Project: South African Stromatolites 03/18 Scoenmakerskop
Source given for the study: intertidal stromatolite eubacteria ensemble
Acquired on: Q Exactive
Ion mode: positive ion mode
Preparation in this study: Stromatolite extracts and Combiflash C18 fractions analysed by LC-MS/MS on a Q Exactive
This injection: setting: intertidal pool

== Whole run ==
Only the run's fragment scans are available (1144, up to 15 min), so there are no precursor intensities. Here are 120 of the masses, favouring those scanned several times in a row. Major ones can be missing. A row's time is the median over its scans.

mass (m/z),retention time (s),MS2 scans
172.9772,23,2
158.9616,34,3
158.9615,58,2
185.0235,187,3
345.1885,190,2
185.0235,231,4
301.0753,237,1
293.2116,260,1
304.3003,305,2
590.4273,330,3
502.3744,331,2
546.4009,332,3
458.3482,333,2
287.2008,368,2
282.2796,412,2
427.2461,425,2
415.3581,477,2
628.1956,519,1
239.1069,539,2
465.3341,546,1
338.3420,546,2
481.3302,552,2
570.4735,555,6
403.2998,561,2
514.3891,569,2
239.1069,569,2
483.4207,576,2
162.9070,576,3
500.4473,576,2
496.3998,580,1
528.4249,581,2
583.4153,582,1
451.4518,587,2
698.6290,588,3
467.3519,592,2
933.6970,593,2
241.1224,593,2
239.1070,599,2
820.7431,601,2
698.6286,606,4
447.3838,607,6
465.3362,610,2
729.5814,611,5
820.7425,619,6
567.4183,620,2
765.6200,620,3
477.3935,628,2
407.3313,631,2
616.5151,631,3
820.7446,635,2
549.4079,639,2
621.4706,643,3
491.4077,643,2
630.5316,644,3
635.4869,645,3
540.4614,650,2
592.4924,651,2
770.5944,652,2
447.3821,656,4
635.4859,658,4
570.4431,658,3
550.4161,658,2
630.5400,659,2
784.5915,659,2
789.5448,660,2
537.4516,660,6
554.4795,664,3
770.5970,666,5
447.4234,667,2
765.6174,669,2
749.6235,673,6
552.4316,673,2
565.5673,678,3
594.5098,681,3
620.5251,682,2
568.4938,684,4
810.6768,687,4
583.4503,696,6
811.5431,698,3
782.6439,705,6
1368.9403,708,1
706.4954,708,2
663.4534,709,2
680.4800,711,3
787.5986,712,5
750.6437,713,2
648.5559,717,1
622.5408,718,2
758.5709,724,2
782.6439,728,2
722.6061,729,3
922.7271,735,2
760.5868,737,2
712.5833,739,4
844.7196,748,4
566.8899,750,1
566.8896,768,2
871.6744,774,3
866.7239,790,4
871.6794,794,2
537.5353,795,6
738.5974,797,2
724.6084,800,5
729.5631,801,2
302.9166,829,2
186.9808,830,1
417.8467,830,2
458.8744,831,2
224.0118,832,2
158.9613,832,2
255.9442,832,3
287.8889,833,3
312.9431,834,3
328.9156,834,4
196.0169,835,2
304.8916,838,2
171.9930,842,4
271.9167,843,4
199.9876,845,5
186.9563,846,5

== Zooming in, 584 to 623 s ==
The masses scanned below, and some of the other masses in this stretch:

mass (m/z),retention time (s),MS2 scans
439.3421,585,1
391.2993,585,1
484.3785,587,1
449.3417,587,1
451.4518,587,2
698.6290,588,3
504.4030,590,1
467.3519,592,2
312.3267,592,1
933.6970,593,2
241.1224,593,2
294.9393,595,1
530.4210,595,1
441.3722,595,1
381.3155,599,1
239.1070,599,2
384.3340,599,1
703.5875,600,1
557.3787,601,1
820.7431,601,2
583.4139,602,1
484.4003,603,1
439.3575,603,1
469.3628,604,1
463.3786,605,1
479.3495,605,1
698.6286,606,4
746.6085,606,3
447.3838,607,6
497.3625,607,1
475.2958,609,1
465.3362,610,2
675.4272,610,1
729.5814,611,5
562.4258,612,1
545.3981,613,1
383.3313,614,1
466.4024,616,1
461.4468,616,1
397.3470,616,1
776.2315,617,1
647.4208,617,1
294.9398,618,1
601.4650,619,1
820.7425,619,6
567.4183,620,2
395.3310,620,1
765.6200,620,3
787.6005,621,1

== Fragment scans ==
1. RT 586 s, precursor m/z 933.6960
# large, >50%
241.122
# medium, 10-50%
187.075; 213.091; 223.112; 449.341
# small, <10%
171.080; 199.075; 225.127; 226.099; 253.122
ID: Composition C62H93O6+; not identified further. (p = 0.92). Class: Prenol lipids.
Candidates for C31H46O3 [2M+H]+, with the chance of each: 0.23 Phytonadione epoxide, (E,2S,3R)-, CC(=CCC12OC1(C)C(=O)c1ccccc1C2=O)CCCC(C)CCCC(C)CCCC(C)C; 0.19 CC(=CCC1=C(C)C(=O)c2ccccc2C1=O)CC(O)CC(C)CCCC(C)CCCC(C)C; 0.58 other
Fragment ions: 449.341 C31H45O2+; 253.122 C17H17O2+; 241.122 C16H17O2+; 225.127 C16H17O+; 223.112 C16H15O+; 213.091 C14H13O2+; 199.075 C13H11O2+; 187.075 C12H11O2+; 171.080 C12H11O+

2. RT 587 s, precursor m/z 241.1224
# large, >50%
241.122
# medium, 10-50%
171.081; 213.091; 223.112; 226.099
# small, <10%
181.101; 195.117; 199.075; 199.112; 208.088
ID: Composition C16H17O2+; not identified further. (p = 1.00).
Fragment ions: 241.122 precursor; 226.099 C15H14O2+•; 223.112 C16H15O+ (H2O lost); 213.091 C14H13O2+ (C2H4 lost); 208.088 C15H12O+•; 199.112 C14H15O+ (C2H2O lost); 199.075 C13H11O2+ (C3H6 lost); 195.117 C15H15+ (CH2O2 lost); 181.101 C14H13+ (C2H4O2 lost); 171.081 C12H11O+ (C4H6O lost)

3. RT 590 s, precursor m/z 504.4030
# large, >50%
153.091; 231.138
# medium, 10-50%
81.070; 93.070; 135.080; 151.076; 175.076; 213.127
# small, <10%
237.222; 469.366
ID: Ion C31H54NO4+, likely [M+NH4]+ of C31H50O4; structure open. (p = 0.90).
Fragment ions: 237.222 C16H29O+; 231.138 C15H19O2+; 213.127 C15H17O+; 175.076 C11H11O2+; 153.091 C9H13O2+; 151.076 C9H11O2+; 135.080 C9H11O+; 93.070 C7H9+; 81.070 C6H9+

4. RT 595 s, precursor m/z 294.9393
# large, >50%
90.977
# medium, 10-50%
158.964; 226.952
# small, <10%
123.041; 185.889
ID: Likely salt cluster ion. (p = 0.80)

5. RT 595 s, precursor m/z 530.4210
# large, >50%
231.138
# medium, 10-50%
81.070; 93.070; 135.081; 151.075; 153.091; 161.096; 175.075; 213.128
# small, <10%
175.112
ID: Ion C33H56NO4+, likely [M+NH4]+ of C33H52O4; structure open. (p = 0.97).
Fragment ions: 231.138 C15H19O2+; 213.128 C15H17O+; 175.112 C12H15O+; 175.075 C11H11O2+; 161.096 C11H13O+; 153.091 C9H13O2+; 151.075 C9H11O2+; 135.081 C9H11O+; 93.070 C7H9+; 81.070 C6H9+

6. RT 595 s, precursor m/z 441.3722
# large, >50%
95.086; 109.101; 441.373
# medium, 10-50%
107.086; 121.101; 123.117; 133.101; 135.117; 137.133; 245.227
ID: Composition C30H49O2+; not identified further. (p = 1.00).
Fragment ions: 441.373 precursor; 245.227 C18H29+; 137.133 C10H17+; 135.117 C10H15+; 133.101 C10H13+; 123.117 C9H15+; 121.101 C9H13+; 109.101 C8H13+; 107.086 C8H11+; 95.086 C7H11+

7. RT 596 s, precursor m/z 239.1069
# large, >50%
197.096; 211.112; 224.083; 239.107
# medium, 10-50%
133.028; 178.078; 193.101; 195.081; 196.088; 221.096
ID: Composition C16H15O2+; not identified further. (p = 1.00).
Fragment ions: 239.107 precursor; 224.083 C15H12O2+•; 221.096 C16H13O+ (H2O lost); 211.112 C15H15O+ (CO lost); 197.096 C14H13O+ (C2H2O lost); 196.088 C14H12O+•; 195.081 C14H11O+ (C2H4O lost); 193.101 C15H13+ (CH2O2 lost); 178.078 C14H10+•; 133.028 C8H5O2+

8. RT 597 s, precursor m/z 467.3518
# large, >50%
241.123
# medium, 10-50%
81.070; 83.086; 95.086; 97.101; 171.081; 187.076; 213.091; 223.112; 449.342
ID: Composition C31H47O3+; not identified further. (p = 0.98). Class: Prenol lipids.
Fragment ions: 449.342 C31H45O2+ (H2O lost); 241.123 C16H17O2+; 223.112 C16H15O+; 213.091 C14H13O2+; 187.076 C12H11O2+; 171.081 C12H11O+; 97.101 C7H13+; 95.086 C7H11+; 83.086 C6H11+; 81.070 C6H9+

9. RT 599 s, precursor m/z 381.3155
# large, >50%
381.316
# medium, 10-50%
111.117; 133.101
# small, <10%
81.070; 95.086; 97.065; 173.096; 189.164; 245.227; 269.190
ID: Composition C27H41O+; not identified further. (p = 1.00).
Fragment ions: 381.316 precursor; 269.190 C19H25O+; 245.227 C18H29+; 189.164 C14H21+; 173.096 C12H13O+; 133.101 C10H13+; 111.117 C8H15+; 97.065 C6H9O+; 95.086 C7H11+; 81.070 C6H9+

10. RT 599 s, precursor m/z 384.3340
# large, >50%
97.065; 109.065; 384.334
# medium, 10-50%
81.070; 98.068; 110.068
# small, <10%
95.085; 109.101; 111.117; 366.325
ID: Fragments with one fitting formula: 111.117 C8H15+, 109.101 C8H13+, 109.065 C7H9O+, 97.065 C6H9O+, 95.085 C7H11+, 81.070 C6H9+.

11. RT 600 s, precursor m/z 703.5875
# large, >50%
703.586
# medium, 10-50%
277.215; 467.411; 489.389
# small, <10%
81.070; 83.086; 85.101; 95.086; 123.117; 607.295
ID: Ion formula probably C42H80NaO6+. Another ion of the same compound would help confirm this. (p = 0.82).
Fragment ions: 703.586 precursor; 467.411 C29H55O4+; 277.215 C16H30NaO2+; 123.117 C9H15+; 95.086 C7H11+; 85.101 C6H13+; 83.086 C6H11+; 81.070 C6H9+

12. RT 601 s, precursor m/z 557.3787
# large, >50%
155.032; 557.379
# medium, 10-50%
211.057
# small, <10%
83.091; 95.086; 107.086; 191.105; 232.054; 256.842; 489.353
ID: Fragments with one fitting formula: 107.086 C8H11+, 95.086 C7H11+.

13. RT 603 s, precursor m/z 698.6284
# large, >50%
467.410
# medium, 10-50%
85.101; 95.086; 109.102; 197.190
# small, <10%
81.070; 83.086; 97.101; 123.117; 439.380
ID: triacylglycerol; TG 39:0; C42H80O6; [M+NH4]+.
Fragment ions: 467.410 C29H55O4+; 439.380 C27H51O4+; 197.190 C13H25O+; 123.117 C9H15+; 109.102 C8H13+; 97.101 C7H13+; 95.086 C7H11+; 85.101 C6H13+; 83.086 C6H11+; 81.070 C6H9+

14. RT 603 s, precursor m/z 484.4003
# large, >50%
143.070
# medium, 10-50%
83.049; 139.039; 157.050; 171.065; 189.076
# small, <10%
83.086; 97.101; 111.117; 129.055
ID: Ion formula probably C28H54NO5+. (p = 0.76).
Fragment ions: 189.076 C8H13O5+; 171.065 C8H11O4+; 157.050 C7H9O4+; 143.070 C7H11O3+; 139.039 C7H7O3+; 129.055 C6H9O3+; 111.117 C8H15+; 97.101 C7H13+; 83.086 C6H11+; 83.049 C5H7O+

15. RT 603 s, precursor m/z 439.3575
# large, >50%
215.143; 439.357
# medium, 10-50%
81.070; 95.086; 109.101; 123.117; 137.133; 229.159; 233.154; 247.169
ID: Composition C30H47O2+; not identified further. (p = 1.00).
Fragment ions: 439.357 precursor; 247.169 C16H23O2+; 233.154 C15H21O2+; 229.159 C16H21O+; 215.143 C15H19O+; 137.133 C10H17+; 123.117 C9H15+; 109.101 C8H13+; 95.086 C7H11+; 81.070 C6H9+

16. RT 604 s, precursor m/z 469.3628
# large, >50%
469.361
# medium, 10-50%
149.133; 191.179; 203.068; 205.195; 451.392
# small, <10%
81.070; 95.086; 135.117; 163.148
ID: Fragments with one fitting formula: 163.148 C12H19+, 149.133 C11H17+, 135.117 C10H15+, 95.086 C7H11+, 81.070 C6H9+.

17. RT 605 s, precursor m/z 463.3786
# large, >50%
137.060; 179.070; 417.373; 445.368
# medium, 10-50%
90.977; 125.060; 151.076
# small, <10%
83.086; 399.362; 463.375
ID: Ion C29H51O4+, likely [M+H]+ of C29H50O4; structure open. (p = 0.77).
Candidates for C29H50O4 [M+H]+, with the chance of each: 0.04 Alpha-Tocospiro A, CC(=O)C1(O)C(C)=C(C)C(=O)C12CCC(C)(CCCC(C)CCCC(C)CCCC(C)C)O2; 0.04 CC(=O)C12OC(C)(CCCC(C)CCCC(C)CCCC(C)C)CCC1(O)C(=O)C(C)=C2C; 0.04 CC1=C2CCC(C)(CCCC(C)CCCC(C)CCCC(C)C)OC23OC3(C)C(C)(O)C1=O; 0.03 CC1=C(C)C(=O)C2(CCC(C)(O)CCCC(C)CCCC(C)CCCC(C)C)OC2(C)C1=O; 0.85 other
Fragment ions: 463.375 precursor; 445.368 C29H49O3+ (H2O lost); 417.373 C28H49O2+ (CH2O2 lost); 399.362 C28H47O+ (CH2O2 + H2O lost); 179.070 C10H11O3+; 151.076 C9H11O2+; 137.060 C8H9O2+; 125.060 C7H9O2+; 83.086 C6H11+

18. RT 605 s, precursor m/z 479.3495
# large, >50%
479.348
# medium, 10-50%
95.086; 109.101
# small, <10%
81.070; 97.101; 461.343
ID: Ion C30H48NaO3+, likely [M+Na]+ of C30H48O3; structure open. Another ion of the same compound would help confirm this. (p = 0.74).
Fragment ions: 479.348 precursor; 109.101 C8H13+; 97.101 C7H13+; 95.086 C7H11+; 81.070 C6H9+

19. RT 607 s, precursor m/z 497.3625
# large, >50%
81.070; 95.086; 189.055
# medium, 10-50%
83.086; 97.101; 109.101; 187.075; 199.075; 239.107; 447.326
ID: Composition C32H49O4+; not identified further. (p = 0.97). Class: Prenol lipids.
Fragment ions: 447.326 C31H43O2+; 239.107 C16H15O2+; 199.075 C13H11O2+; 189.055 C11H9O3+; 187.075 C12H11O2+; 109.101 C8H13+; 97.101 C7H13+; 95.086 C7H11+; 83.086 C6H11+; 81.070 C6H9+

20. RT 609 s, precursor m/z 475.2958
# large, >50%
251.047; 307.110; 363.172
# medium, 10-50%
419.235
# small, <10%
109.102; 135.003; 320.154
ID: Ion C28H44O4P+, likely [M+H]+ of C28H43O4P; structure open. (p = 0.99).
Candidates for C28H43O4P [M+H]+, with the chance of each: 0.39 bis(2,4-ditert-butylphenyl) hydrogen phosphate, CC(C)(C)c1ccc(OP(=O)(O)Oc2ccc(C(C)(C)C)cc2C(C)(C)C)c(C(C)(C)C)c1; 0.61 other
Fragment ions: 419.235 C24H36O4P+ (C4H8 lost); 363.172 C20H28O4P+; 307.110 C16H20O4P+; 251.047 C12H12O4P+; 109.102 C8H13+

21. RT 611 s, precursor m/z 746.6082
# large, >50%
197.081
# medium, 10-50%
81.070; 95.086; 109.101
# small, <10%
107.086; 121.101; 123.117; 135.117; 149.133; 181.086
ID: Likely ubiquinol-8, COc1c(O)c(C)c(CC=C(C)CCC=C(C)CCC=C(C)CCC=C(C)CCC=C(C)CCC=C(C)CCC=C(C)CCC=C(C)C)c(O)c1OC (C49H76O4, [M+NH4]+). (p = 0.74).
Candidates for C49H76O4 [M+NH4]+, with the chance of each: 0.74 ubiquinol-8, COc1c(O)c(C)c(CC=C(C)CCC=C(C)CCC=C(C)CCC=C(C)CCC=C(C)CCC=C(C)CCC=C(C)CCC=C(C)C)c(O)c1OC; 0.26 other
Fragment ions: 197.081 C10H13O4+ from *Cc1c(C)c(O)c(OC)c(OC)c1O; 181.086 C10H13O3+; 149.133 C11H17+; 135.117 C10H15+; 123.117 C9H15+ from *C=C(C)CCC=C(C)C; 121.101 C9H13+; 109.101 C8H13+; 107.086 C8H11+; 95.086 C7H11+; 81.070 C6H9+

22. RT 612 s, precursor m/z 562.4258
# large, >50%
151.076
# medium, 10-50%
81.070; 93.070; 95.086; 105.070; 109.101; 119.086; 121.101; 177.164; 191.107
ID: The ion is best explained as C37H56NO3+.
Fragment ions: 191.107 C12H15O2+; 177.164 C13H21+; 151.076 C9H11O2+; 121.101 C9H13+; 119.086 C9H11+; 109.101 C8H13+; 105.070 C8H9+; 95.086 C7H11+; 93.070 C7H9+; 81.070 C6H9+

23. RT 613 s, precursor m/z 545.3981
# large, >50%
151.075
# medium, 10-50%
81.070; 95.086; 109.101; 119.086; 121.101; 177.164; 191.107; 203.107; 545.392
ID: Candidate ion formulas, none certain: C29H57N2O5S+ 0.39; C37H53O3+ 0.26; C30H58O6P+ 0.18. Fragments with one fitting formula: 121.101 C9H13+, 119.086 C9H11+, 109.101 C8H13+, 95.086 C7H11+, 81.070 C6H9+.

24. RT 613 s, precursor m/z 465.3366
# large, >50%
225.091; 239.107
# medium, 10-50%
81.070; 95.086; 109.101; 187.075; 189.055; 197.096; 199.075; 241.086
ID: Ion formula probably C31H45O3+. (p = 0.89).
Candidates, with the chance of each: 0.10 CC(C)=CCCC(C)CCCC(C)CCCC(C)=CCC12OC1(C)C(=O)c1ccccc1C2=O as [M+H]+ (in silico); 0.03 CC(=CC(O)C12OC1(C)C(=O)c1ccccc1C2=O)CCCC(C)CCCC(C)CCCC(C)C as [M+H-H2O]+; 0.87 other
Fragment ions: 241.086 C15H13O3+; 239.107 C16H15O2+; 225.091 C15H13O2+; 199.075 C13H11O2+; 197.096 C14H13O+; 189.055 C11H9O3+; 187.075 C12H11O2+; 109.101 C8H13+; 95.086 C7H11+; 81.070 C6H9+

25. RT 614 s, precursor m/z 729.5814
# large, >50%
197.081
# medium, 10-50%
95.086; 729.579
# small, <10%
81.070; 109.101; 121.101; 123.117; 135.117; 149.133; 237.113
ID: Composition C49H77O4+; not identified further. (p = 0.92). Class: Prenol lipids.
Fragment ions: 729.579 precursor; 237.113 C13H17O4+; 197.081 C10H13O4+; 149.133 C11H17+; 135.117 C10H15+; 123.117 C9H15+; 121.101 C9H13+; 109.101 C8H13+; 95.086 C7H11+; 81.070 C6H9+

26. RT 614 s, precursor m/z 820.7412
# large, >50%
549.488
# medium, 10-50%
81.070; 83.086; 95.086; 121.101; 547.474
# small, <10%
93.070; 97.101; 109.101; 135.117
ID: triacylglycerol; TG 48:2; C51H94O6; [M+NH4]+. Sum composition; the individual chains are not resolved.
Fragment ions: 549.488 C35H65O4+; 547.474 C35H63O4+; 135.117 C10H15+; 121.101 C9H13+; 109.101 C8H13+; 97.101 C7H13+; 95.086 C7H11+; 93.070 C7H9+; 83.086 C6H11+; 81.070 C6H9+

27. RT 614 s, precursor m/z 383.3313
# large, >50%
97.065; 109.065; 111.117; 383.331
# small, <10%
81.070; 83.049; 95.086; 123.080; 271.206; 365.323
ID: Ion C27H43O+, likely [M+H]+ of C27H42O; structure open. (p = 0.97).
Fragment ions: 383.331 precursor; 271.206 C19H27O+; 123.080 C8H11O+; 111.117 C8H15+; 109.065 C7H9O+; 97.065 C6H9O+; 95.086 C7H11+; 83.049 C5H7O+; 81.070 C6H9+

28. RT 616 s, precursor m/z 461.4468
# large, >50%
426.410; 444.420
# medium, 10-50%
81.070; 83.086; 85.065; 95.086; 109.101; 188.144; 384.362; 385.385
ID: Ion formula probably C30H57N2O+. (p = 0.63).
Fragment ions: 444.420 C30H54NO+ (NH3 lost); 426.410 C30H52N+ (H2O + NH3 lost); 384.362 C27H46N+; 188.144 C13H18N+; 109.101 C8H13+; 95.086 C7H11+; 85.065 C5H9O+; 83.086 C6H11+; 81.070 C6H9+

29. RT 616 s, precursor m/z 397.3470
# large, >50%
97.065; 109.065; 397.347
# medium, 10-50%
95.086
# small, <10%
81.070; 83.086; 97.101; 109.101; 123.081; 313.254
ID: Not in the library, but it fragments like Brassicasterol (CC(C)C(C)C=CC(C)C1CCC2C3CC=C4CC(O)CCC4(C)C3CCC12C) offset by -2.0157 = -H2. Ion C28H45O+, neutral C28H44O. Probably two fewer hydrogens (one more ring or double bond); the site is not known. The formula is firmer than the structure.
Fragment ions: 397.347 precursor; 123.081 C8H11O+; 109.065 C7H9O+; 97.101 C7H13+; 97.065 C6H9O+; 95.086 C7H11+; 83.086 C6H11+; 81.070 C6H9+

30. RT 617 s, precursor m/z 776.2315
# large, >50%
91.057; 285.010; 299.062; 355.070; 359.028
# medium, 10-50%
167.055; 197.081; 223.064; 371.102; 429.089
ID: Likely siloxane background ion. (p = 0.95)

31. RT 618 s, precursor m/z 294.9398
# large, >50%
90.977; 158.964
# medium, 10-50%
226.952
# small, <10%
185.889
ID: Likely salt cluster ion. (p = 0.80)

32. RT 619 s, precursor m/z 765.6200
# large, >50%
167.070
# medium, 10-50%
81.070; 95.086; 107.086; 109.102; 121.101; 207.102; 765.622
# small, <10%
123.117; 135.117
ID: Fragments with one fitting formula: 135.117 C10H15+, 123.117 C9H15+, 121.101 C9H13+, 109.102 C8H13+, 107.086 C8H11+, 95.086 C7H11+, 81.070 C6H9+.

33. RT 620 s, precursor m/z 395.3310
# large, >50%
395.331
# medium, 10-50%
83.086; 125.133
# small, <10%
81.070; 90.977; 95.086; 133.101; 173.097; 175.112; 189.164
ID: Composition C28H43O+; not identified further. (p = 1.00). Class: Steroids and steroid derivatives.
Fragment ions: 395.331 precursor; 189.164 C14H21+; 175.112 C12H15O+; 173.097 C12H13O+; 133.101 C10H13+; 125.133 C9H17+; 95.086 C7H11+; 83.086 C6H11+; 81.070 C6H9+

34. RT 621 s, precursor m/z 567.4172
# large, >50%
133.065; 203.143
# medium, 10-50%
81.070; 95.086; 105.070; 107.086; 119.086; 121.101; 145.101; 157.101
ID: Ion C40H55O2+, likely [M+H]+ of C40H54O2; structure open. (p = 0.93). Class: Prenol lipids.
Candidates for C40H54O2 [M+H]+, with the chance of each: 0.17 3'-Hydroxyechinenone, CC(C=CC=C(C)C=CC1=C(C)CC(O)CC1(C)C)=CC=CC=C(C)C=CC=C(C)C=CC1=C(C)C(=O)CCC1(C)C; 0.10 4'-hydroxyechinenone, CC(C=CC=C(C)C=CC1=C(C)C(=O)CCC1(C)C)=CC=CC=C(C)C=CC=C(C)C=CC1=C(C)C(O)CCC1(C)C; 0.04 CC(C=CC=C(C)C=CC1=C(C)C(=O)CCC1(C)C)=CC=CC=C(C)C=CC=C(C)C=CC1=C(C)CCC(O)C1(C)C; 0.69 other
Fragment ions: 203.143 C14H19O+; 157.101 C12H13+; 145.101 C11H13+; 133.065 C9H9O+; 121.101 C9H13+; 119.086 C9H11+; 107.086 C8H11+; 105.070 C8H9+; 95.086 C7H11+; 81.070 C6H9+

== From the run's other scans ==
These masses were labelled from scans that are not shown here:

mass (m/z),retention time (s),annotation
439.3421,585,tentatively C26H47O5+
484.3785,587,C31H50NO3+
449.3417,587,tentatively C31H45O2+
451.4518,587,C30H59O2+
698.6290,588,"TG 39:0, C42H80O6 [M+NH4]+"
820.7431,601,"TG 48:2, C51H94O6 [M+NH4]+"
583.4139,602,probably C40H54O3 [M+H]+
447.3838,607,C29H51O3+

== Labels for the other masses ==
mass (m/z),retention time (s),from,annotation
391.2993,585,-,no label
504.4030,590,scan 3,probably C31H50O4 [M+NH4]+
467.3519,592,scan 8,C31H47O3+
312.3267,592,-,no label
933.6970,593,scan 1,C62H93O6+
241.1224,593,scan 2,C16H17O2+
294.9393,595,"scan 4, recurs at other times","probably a salt cluster ion (perhaps background, or a peak's tail)"
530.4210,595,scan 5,probably C33H52O4 [M+NH4]+
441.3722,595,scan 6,C30H49O2+
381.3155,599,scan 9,C27H41O+
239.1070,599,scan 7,C16H15O2+
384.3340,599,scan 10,no label
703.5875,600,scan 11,tentatively C42H80NaO6+
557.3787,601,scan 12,no label
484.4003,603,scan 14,tentatively C28H54NO5+
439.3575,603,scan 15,C30H47O2+
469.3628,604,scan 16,no label
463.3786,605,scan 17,probably C29H50O4 [M+H]+
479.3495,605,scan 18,probably C30H48O3 [M+Na]+
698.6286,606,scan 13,"TG 39:0, C42H80O6 [M+NH4]+"
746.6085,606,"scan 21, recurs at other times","likely ubiquinol-8, C49H76O4 [M+NH4]+ (perhaps background, or a peak's tail)"
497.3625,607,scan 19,C32H49O4+
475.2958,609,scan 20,probably C28H43O4P [M+H]+
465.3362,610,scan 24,tentatively C31H45O3+
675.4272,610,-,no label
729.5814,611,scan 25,C49H77O4+
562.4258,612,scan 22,C37H56NO3+
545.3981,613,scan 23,no label
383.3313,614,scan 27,probably C27H42O [M+H]+
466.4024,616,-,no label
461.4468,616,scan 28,tentatively C30H57N2O+
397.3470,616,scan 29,C28H45O+
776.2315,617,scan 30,probably a siloxane background ion
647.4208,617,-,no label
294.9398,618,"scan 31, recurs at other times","probably a salt cluster ion (perhaps background, or a peak's tail)"
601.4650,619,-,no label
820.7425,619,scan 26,"TG 48:2, C51H94O6 [M+NH4]+"
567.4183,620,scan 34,probably C40H54O2 [M+H]+
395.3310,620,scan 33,C28H43O+
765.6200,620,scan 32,no label
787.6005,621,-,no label